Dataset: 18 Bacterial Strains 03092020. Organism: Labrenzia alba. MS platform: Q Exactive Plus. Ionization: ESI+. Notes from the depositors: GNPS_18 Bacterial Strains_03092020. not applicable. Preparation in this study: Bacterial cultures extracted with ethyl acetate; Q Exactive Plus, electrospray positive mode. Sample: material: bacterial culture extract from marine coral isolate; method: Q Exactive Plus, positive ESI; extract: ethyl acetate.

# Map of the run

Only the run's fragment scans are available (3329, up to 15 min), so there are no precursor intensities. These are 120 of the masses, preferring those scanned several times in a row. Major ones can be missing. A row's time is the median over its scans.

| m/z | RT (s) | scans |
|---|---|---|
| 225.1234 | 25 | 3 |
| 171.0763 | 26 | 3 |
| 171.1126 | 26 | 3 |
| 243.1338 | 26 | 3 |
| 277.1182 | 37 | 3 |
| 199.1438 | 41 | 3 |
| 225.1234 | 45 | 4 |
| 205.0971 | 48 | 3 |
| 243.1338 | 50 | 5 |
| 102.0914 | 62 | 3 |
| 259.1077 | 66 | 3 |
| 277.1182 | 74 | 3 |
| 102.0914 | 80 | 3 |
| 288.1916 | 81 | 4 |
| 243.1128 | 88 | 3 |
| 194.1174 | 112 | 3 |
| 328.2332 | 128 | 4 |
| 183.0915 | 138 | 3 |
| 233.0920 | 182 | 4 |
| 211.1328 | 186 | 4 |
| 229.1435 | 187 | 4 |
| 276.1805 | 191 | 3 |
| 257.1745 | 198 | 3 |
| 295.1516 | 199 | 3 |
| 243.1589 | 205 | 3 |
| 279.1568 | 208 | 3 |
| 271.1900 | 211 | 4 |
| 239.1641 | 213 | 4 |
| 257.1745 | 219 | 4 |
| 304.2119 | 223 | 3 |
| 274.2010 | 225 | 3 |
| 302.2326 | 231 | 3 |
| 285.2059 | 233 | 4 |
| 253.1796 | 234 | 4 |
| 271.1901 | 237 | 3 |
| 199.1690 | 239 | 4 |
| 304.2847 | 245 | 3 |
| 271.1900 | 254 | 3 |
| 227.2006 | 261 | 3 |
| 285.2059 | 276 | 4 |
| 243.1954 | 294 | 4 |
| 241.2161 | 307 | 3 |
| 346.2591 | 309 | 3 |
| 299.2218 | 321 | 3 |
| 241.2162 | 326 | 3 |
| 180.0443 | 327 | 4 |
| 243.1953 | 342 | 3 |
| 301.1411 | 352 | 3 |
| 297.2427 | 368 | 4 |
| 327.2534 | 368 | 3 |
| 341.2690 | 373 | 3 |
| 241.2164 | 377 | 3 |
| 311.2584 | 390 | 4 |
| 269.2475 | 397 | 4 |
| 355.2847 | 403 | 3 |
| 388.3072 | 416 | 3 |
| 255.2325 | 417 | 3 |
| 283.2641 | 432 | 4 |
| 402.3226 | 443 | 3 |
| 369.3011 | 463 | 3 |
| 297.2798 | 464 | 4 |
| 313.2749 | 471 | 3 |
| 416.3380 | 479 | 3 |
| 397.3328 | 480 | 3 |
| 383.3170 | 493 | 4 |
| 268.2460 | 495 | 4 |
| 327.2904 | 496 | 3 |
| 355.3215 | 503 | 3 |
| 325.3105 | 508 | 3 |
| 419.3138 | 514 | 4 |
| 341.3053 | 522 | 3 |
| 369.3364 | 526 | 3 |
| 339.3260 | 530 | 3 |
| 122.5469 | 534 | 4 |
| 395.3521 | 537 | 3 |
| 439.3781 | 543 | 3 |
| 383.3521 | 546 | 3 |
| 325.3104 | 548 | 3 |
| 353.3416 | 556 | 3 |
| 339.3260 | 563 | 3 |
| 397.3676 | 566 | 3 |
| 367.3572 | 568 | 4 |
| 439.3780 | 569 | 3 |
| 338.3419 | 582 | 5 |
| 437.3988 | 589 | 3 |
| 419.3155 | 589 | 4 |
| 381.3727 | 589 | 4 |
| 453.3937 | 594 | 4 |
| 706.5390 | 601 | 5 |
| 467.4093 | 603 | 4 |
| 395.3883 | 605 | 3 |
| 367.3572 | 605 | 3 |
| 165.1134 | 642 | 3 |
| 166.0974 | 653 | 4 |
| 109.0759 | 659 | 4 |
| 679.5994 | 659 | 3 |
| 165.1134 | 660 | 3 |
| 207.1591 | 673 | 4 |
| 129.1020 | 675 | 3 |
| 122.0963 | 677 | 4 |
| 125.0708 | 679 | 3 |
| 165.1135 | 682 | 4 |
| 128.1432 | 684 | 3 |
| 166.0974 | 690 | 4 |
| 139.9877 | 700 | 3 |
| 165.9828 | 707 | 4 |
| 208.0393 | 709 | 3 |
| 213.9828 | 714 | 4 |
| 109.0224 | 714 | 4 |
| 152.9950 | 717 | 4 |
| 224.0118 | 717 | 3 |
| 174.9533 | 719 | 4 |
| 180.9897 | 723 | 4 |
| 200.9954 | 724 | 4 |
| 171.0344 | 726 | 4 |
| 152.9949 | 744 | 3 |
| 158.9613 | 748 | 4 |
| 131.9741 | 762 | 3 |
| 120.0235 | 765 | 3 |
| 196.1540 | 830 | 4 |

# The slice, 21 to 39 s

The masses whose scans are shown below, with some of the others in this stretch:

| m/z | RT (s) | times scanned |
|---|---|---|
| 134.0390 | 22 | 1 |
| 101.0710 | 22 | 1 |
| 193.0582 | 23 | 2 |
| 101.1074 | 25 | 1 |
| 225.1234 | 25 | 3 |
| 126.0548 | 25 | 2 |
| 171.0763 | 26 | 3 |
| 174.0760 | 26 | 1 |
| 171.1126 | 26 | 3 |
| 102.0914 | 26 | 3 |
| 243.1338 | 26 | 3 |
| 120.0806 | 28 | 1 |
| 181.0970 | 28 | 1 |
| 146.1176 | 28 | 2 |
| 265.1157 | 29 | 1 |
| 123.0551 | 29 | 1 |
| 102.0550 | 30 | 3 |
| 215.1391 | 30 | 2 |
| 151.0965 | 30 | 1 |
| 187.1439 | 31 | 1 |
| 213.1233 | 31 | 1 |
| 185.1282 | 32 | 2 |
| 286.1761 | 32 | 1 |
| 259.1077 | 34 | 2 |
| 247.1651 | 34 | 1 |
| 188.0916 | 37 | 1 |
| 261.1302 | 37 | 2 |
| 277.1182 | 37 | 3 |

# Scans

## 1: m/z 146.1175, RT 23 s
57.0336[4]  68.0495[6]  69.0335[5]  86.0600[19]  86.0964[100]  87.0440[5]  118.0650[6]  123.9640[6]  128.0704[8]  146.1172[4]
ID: Ion formula C7H16NO2+; adduct and structure open. (p = 1.00). Likely class: Carboxylic acids and derivatives.
Annotated peaks: 68.0495 C4H6N+ | 69.0335 C4H5O+ | 86.0600 C4H8NO+ (C3H8O lost) | 86.0964 C5H12N+ (C2H4O2 lost) | 87.0440 C4H7O2+ (C3H9N lost) | 146.1172 C7H16NO2+ (precursor)

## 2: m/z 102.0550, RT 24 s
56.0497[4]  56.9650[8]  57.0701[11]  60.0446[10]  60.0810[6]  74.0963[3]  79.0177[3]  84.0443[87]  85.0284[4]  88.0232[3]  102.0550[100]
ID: Ion formula C4H8NO2+; adduct and structure open. (p = 1.00).
Annotated peaks: 56.0497 C3H6N+ (CH2O2 lost) | 60.0446 C2H6NO+ (C2H2O lost) | 84.0443 C4H6NO+ (H2O lost) | 85.0284 C4H5O2+ (NH3 lost) | 102.0550 C4H8NO2+ (precursor)

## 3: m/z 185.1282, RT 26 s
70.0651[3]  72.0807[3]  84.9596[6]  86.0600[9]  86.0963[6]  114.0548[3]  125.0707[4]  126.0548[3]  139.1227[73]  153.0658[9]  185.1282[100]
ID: Ion formula probably C9H17N2O2+. (p = 0.87).
Annotated peaks: 70.0651 C4H8N+ | 86.0600 C4H8NO+ (C5H9NO lost) | 86.0963 C5H12N+ (C4H5NO2 lost) | 125.0707 C6H9N2O+ (C3H8O lost) | 126.0548 C6H8NO2+ (C3H9N lost) | 139.1227 C8H15N2+ (CH2O2 lost) | 185.1282 C9H17N2O2+ (precursor)

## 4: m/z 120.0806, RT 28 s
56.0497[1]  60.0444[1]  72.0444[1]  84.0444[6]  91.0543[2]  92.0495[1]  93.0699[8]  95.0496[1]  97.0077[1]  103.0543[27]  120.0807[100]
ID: Ion formula C8H10N+; adduct and structure open. (p = 1.00).
Annotated peaks: 56.0497 C3H6N+ (C5H4 lost) | 91.0543 C7H7+ (CH3N lost) | 92.0495 C6H6N+ (C2H4 lost) | 93.0699 C7H9+ (HCN lost) | 103.0543 C8H7+ (NH3 lost) | 120.0807 C8H10N+ (precursor)

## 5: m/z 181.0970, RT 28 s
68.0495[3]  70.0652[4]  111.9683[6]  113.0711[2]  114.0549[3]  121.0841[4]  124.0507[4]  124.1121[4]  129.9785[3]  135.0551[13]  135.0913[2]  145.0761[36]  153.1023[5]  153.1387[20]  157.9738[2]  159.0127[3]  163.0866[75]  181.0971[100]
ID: Ion formula C9H13N2O2+; adduct and structure open. (p = 0.99).
Annotated peaks: 68.0495 C4H6N+ | 70.0652 C4H8N+ | 135.0551 C7H7N2O+ (C2H6O lost) | 145.0761 C9H9N2+ (2 H2O lost) | 153.1023 C8H13N2O+ (CO lost) | 163.0866 C9H11N2O+ (H2O lost) | 181.0971 C9H13N2O2+ (precursor)

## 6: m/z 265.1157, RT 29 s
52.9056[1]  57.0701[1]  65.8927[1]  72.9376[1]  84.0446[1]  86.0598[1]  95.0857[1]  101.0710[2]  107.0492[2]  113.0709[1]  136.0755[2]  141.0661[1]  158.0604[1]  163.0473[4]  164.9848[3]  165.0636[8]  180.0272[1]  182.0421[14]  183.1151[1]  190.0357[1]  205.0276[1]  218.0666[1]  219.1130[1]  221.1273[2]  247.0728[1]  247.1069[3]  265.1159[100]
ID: Likely formula C11H18N2O4 ([M+Na]+, ion C11H18N2NaO4+). (p = 0.72).
Annotated peaks: 57.0701 C4H9+ | 84.0446 C4H6NO+ | 86.0598 C4H8NO+ | 95.0857 C7H11+ | 101.0710 C4H9N2O+ | 107.0492 C7H7O+ | 113.0709 C5H9N2O+ | 136.0755 C8H10NO+ | 141.0661 C6H9N2O2+ | 158.0604 C10H8NO+ | 163.0473 C6H8N2NaO2+ | 165.0636 C6H10N2NaO2+ | 180.0272 C6H7NNaO4+ (C5H11N lost) | 182.0421 C6H9NNaO4+ (C5H9N lost) | 265.1159 C11H18N2NaO4+ (precursor)

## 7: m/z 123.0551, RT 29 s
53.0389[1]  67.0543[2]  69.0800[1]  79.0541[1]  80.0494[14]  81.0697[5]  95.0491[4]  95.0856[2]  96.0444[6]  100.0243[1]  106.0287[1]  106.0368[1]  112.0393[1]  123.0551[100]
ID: [M+H]+ of C6H6N2O, probably Nicotinamide, NC(=O)c1cccnc1. (p = 0.82). Likely class: Pyridines and derivatives.
Annotated peaks: 67.0543 C5H7+ (CN2O lost) | 80.0494 C5H6N+ (HNCO lost) | 96.0444 C5H6NO+ (HCN lost) | 106.0287 C6H4NO+ (NH3 lost) | 123.0551 C6H7N2O+ (precursor)
Ranked candidates for C6H6N2O [M+H]+: Nicotinamide, NC(=O)c1cccnc1 (0.82) | other (0.18)

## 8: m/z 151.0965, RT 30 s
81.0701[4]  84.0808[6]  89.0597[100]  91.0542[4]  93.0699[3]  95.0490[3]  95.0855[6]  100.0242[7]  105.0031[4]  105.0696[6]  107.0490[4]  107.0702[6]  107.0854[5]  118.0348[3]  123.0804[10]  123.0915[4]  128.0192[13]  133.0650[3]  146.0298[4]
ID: Likely formula C6H14O4 ([M+H]+, ion C6H15O4+). (p = 0.97). Likely class: Organooxygen compounds.
Annotated peaks: 89.0597 C4H9O2+ (C2H6O2 lost) | 107.0702 C4H11O3+ (C2H4O lost)
Ranked candidates for C6H14O4 [M+H]+: Triethylene glycol, OCCOCCOCCO (0.62) | other (0.38)

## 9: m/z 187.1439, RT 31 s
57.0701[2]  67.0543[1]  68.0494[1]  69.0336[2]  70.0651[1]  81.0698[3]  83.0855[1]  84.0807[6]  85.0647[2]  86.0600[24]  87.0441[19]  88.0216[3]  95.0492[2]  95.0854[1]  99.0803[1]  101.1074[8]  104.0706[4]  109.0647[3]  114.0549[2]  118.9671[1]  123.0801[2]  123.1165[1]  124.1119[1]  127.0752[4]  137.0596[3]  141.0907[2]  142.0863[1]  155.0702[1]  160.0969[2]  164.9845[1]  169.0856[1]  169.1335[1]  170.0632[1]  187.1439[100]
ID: Ion formula probably C9H19N2O2+. (p = 0.70).
Annotated peaks: 57.0701 C4H9+ | 67.0543 C5H7+ | 68.0494 C4H6N+ | 69.0336 C4H5O+ | 81.0698 C6H9+ | 84.0807 C5H10N+ | 85.0647 C5H9O+ | 86.0600 C4H8NO+ | 87.0441 C4H7O2+ | 95.0492 C6H7O+ | 95.0854 C7H11+ (C2H8N2O2 lost) | 101.1074 C5H13N2+ (C4H6O2 lost) | 104.0706 C4H10NO2+ (C5H9N lost) | 109.0647 C7H9O+ | 114.0549 C5H8NO2+ (C4H11N lost) | 123.0801 C8H11O+ | 124.1119 C8H14N+ (CH5NO2 lost) | 127.0752 C7H11O2+ (C2H8N2 lost) | 141.0907 C8H13O2+ (CH6N2 lost) | 169.1335 C9H17N2O+ (H2O lost) | 187.1439 C9H19N2O2+ (precursor)

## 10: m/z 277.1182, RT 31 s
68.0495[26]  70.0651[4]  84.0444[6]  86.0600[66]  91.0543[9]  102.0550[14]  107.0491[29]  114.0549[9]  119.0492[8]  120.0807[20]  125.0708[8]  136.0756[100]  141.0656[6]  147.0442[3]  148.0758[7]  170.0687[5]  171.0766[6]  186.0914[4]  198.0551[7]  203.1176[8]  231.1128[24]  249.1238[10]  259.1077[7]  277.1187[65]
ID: Ion formula C14H17N2O4+; adduct and structure open. (p = 1.00). Likely class: Carboxylic acids and derivatives.
Annotated peaks: 68.0495 C4H6N+ | 84.0444 C4H6NO+ | 86.0600 C4H8NO+ | 91.0543 C7H7+ | 102.0550 C4H8NO2+ | 107.0491 C7H7O+ | 114.0549 C5H8NO2+ | 119.0492 C8H7O+ | 120.0807 C8H10N+ | 125.0708 C6H9N2O+ | 136.0756 C8H10NO+ | 141.0656 C6H9N2O2+ | 148.0758 C9H10NO+ | 171.0766 C7H11N2O3+ | 186.0914 C12H12NO+ (C2H5NO3 lost) | 198.0551 C12H8NO2+ | 203.1176 C12H15N2O+ (C2H2O3 lost) | 231.1128 C13H15N2O2+ (CH2O2 lost) | 249.1238 C13H17N2O3+ (CO lost) | 259.1077 C14H15N2O3+ (H2O lost) | 277.1187 C14H17N2O4+ (precursor)

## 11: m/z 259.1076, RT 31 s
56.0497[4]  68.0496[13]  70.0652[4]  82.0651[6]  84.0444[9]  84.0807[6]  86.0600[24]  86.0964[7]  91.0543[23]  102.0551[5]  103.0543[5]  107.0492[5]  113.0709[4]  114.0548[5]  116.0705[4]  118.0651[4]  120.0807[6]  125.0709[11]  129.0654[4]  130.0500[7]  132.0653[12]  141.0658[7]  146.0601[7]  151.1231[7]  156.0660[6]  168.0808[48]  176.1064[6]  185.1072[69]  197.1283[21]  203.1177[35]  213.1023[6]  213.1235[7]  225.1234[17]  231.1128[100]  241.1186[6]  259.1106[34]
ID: Ion formula C14H15N2O3+; adduct and structure open. (p = 0.98).
Annotated peaks: 56.0497 C3H6N+ | 68.0496 C4H6N+ | 70.0652 C4H8N+ | 82.0651 C5H8N+ | 84.0444 C4H6NO+ | 84.0807 C5H10N+ | 86.0600 C4H8NO+ | 91.0543 C7H7+ | 102.0551 C4H8NO2+ | 103.0543 C8H7+ | 107.0492 C7H7O+ | 113.0709 C5H9N2O+ | 114.0548 C5H8NO2+ | 118.0651 C8H8N+ | 120.0807 C8H10N+ | 125.0709 C6H9N2O+ | 129.0654 C5H9N2O2+ | 130.0500 C5H8NO3+ | 132.0653 C5H10NO3+ | 141.0658 C6H9N2O2+ | 146.0601 C9H8NO+ | 156.0660 C7H10NO3+ | 168.0808 C12H10N+ (C2H5NO3 lost) | 176.1064 C11H14NO+ (C3HNO2 lost) | 185.1072 C12H13N2+ (C2H2O3 lost) | 203.1177 C12H15N2O+ (C2O2 lost) | 213.1023 C13H13N2O+ (CH2O2 lost) | 231.1128 C13H15N2O2+ (CO lost) | 259.1106 C14H15N2O3+ (precursor)
Ranked candidates for C14H14N2O3 [M+H]+: O=C1NC(=Cc2ccccc2)C(=O)N2CC(O)CC12 (in silico) (0.15) | O=C1C(=Cc2ccccc2)NC(=O)C2(O)CCCN12 (0.07) | other (0.78)

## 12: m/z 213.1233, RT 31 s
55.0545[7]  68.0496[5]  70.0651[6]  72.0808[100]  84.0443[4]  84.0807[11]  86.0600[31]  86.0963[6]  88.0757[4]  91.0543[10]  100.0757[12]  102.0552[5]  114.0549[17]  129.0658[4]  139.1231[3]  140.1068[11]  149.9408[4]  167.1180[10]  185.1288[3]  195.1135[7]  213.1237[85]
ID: Likely formula C10H16N2O3 ([M+H]+, ion C10H17N2O3+). (p = 0.73). Likely class: Carboxylic acids and derivatives.
Annotated peaks: 55.0545 C4H7+ | 68.0496 C4H6N+ | 70.0651 C4H8N+ | 72.0808 C4H10N+ | 84.0443 C4H6NO+ | 84.0807 C5H10N+ | 86.0600 C4H8NO+ | 86.0963 C5H12N+ | 88.0757 C4H10NO+ | 91.0543 C7H7+ | 100.0757 C5H10NO+ | 102.0552 C4H8NO2+ | 114.0549 C5H8NO2+ (C5H9NO lost) | 140.1068 C8H14NO+ (C2H3NO2 lost) | 167.1180 C9H15N2O+ (CH2O2 lost) | 195.1135 C10H15N2O2+ (H2O lost) | 213.1237 C10H17N2O3+ (precursor)
Ranked candidates for C10H16N2O3 [M+H]+: CC(C)C1NC(=O)C2C(O)CCN2C1=O (0.17) | staphyloamide B, CC(C)C1NC(=O)C2(O)CCCN2C1=O (0.11) | CC(C)C1NC(=O)C2CC(O)CN2C1=O (0.10) | other (0.62)

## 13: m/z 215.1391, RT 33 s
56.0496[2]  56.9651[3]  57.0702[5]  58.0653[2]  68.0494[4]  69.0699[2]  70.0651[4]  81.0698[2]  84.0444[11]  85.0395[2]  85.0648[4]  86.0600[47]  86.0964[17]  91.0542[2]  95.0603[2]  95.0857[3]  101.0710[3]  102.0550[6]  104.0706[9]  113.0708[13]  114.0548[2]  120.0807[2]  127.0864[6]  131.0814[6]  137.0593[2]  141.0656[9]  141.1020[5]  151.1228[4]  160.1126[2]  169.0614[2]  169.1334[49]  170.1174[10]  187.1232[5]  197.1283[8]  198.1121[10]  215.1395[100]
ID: Likely formula C10H18N2O3 ([M+H]+, ion C10H19N2O3+). (p = 0.73).
Annotated peaks: 57.0702 C4H9+ | 68.0494 C4H6N+ | 69.0699 C5H9+ | 70.0651 C4H8N+ | 84.0444 C4H6NO+ | 85.0648 C5H9O+ | 86.0600 C4H8NO+ | 86.0964 C5H12N+ | 91.0542 C7H7+ | 95.0857 C7H11+ | 101.0710 C4H9N2O+ | 102.0550 C4H8NO2+ | 104.0706 C4H10NO2+ | 113.0708 C5H9N2O+ | 127.0864 C6H11N2O+ (C4H8O2 lost) | 131.0814 C5H11N2O2+ (C5H8O lost) | 141.0656 C6H9N2O2+ (C4H10O lost) | 141.1020 C7H13N2O+ (C3H6O2 lost) | 151.1228 C9H15N2+ (CH2O2 + H2O lost) | 169.1334 C9H17N2O+ (CH2O2 lost) | 170.1174 C9H16NO2+ (CH3NO lost) | 197.1283 C10H17N2O2+ (H2O lost) | 198.1121 C10H16NO3+ (NH3 lost) | 215.1395 C10H19N2O3+ (precursor)
Ranked candidates for C10H18N2O3 [M+H]+: CC(C)CC1NC(=O)C(C(C)O)NC1=O (0.10) | other (0.90)

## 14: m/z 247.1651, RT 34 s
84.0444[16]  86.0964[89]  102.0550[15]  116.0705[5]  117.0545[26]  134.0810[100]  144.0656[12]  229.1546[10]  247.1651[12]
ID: Likely formula C11H22N2O4 ([M+H]+, ion C11H23N2O4+). (p = 1.00). Likely class: Carboxylic acids and derivatives.
Annotated peaks: 84.0444 C4H6NO+ | 86.0964 C5H12N+ | 102.0550 C4H8NO2+ | 116.0705 C5H10NO2+ | 117.0545 C5H9O3+ | 134.0810 C5H12NO3+ | 144.0656 C6H10NO3+ | 229.1546 C11H21N2O3+ (H2O lost) | 247.1651 C11H23N2O4+ (precursor)
Ranked candidates for C11H22N2O4 [M+H]+: 4-[(2-amino-4-methylpentanoyl)amino]-3-methoxybutanoic acid, COC(CNC(=O)C(N)CC(C)C)CC(=O)O (0.11) | COC(=O)CC(O)CNC(=O)C(N)CC(C)C (in silico) (0.04) | other (0.85)

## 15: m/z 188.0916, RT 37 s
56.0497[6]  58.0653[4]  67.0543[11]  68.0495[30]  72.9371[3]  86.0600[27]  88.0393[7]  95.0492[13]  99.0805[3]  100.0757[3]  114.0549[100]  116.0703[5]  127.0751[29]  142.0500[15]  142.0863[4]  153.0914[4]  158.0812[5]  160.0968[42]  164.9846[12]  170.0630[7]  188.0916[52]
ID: Ion formula C8H14NO4+; adduct and structure open. (p = 0.99). Likely class: Carboxylic acids and derivatives.
Annotated peaks: 56.0497 C3H6N+ | 67.0543 C5H7+ | 68.0495 C4H6N+ | 86.0600 C4H8NO+ | 88.0393 C3H6NO2+ | 95.0492 C6H7O+ (C2H7NO3 lost) | 114.0549 C5H8NO2+ (C3H6O2 lost) | 116.0703 C5H10NO2+ (C3H4O2 lost) | 127.0751 C7H11O2+ (CH3NO2 lost) | 142.0500 C6H8NO3+ (C2H6O lost) | 142.0863 C7H12NO2+ (CH2O2 lost) | 158.0812 C7H12NO3+ (CH2O lost) | 160.0968 C7H14NO3+ (CO lost) | 188.0916 C8H14NO4+ (precursor)

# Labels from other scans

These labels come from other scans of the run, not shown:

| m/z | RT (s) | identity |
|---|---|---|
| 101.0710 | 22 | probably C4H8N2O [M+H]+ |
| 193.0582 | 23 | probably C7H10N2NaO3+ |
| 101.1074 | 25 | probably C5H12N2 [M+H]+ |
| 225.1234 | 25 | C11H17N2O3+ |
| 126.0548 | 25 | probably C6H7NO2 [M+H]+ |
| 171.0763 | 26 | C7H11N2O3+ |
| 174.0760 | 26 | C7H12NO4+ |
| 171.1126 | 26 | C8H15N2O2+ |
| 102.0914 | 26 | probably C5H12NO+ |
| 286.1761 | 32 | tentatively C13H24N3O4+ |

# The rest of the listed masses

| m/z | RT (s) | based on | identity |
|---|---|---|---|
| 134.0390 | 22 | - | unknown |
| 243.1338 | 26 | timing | probably [M+H]+ of the molecule that gives 265.1157 (C11H18N2O4) |
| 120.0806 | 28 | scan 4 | C8H10N+ |
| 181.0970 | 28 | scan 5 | C9H13N2O2+ |
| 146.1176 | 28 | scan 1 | C7H16NO2+ |
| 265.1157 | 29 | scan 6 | probably C11H18N2O4 [M+Na]+ |
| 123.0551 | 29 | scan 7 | likely Nicotinamide, C6H6N2O [M+H]+ |
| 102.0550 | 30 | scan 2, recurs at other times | C4H8NO2+ (perhaps background, or a peak's tail) |
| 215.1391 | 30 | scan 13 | probably C10H18N2O3 [M+H]+ |
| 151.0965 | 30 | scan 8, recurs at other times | probably C6H14O4 [M+H]+ (perhaps background, or a peak's tail) |
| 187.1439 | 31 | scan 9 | tentatively C9H19N2O2+ |
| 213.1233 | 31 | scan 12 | probably C10H16N2O3 [M+H]+ |
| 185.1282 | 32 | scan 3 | tentatively C9H17N2O2+ |
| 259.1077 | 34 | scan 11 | C14H15N2O3+ |
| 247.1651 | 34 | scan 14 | probably C11H22N2O4 [M+H]+ |
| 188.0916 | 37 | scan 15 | C8H14NO4+ |
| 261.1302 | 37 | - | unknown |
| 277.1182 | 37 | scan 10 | C14H17N2O4+ |

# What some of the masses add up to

- At 29 s, 2 masses probably come from one molecule, C11H18N2O4: 265.1157 [M+Na]+ and 243.1338 [M+H]+.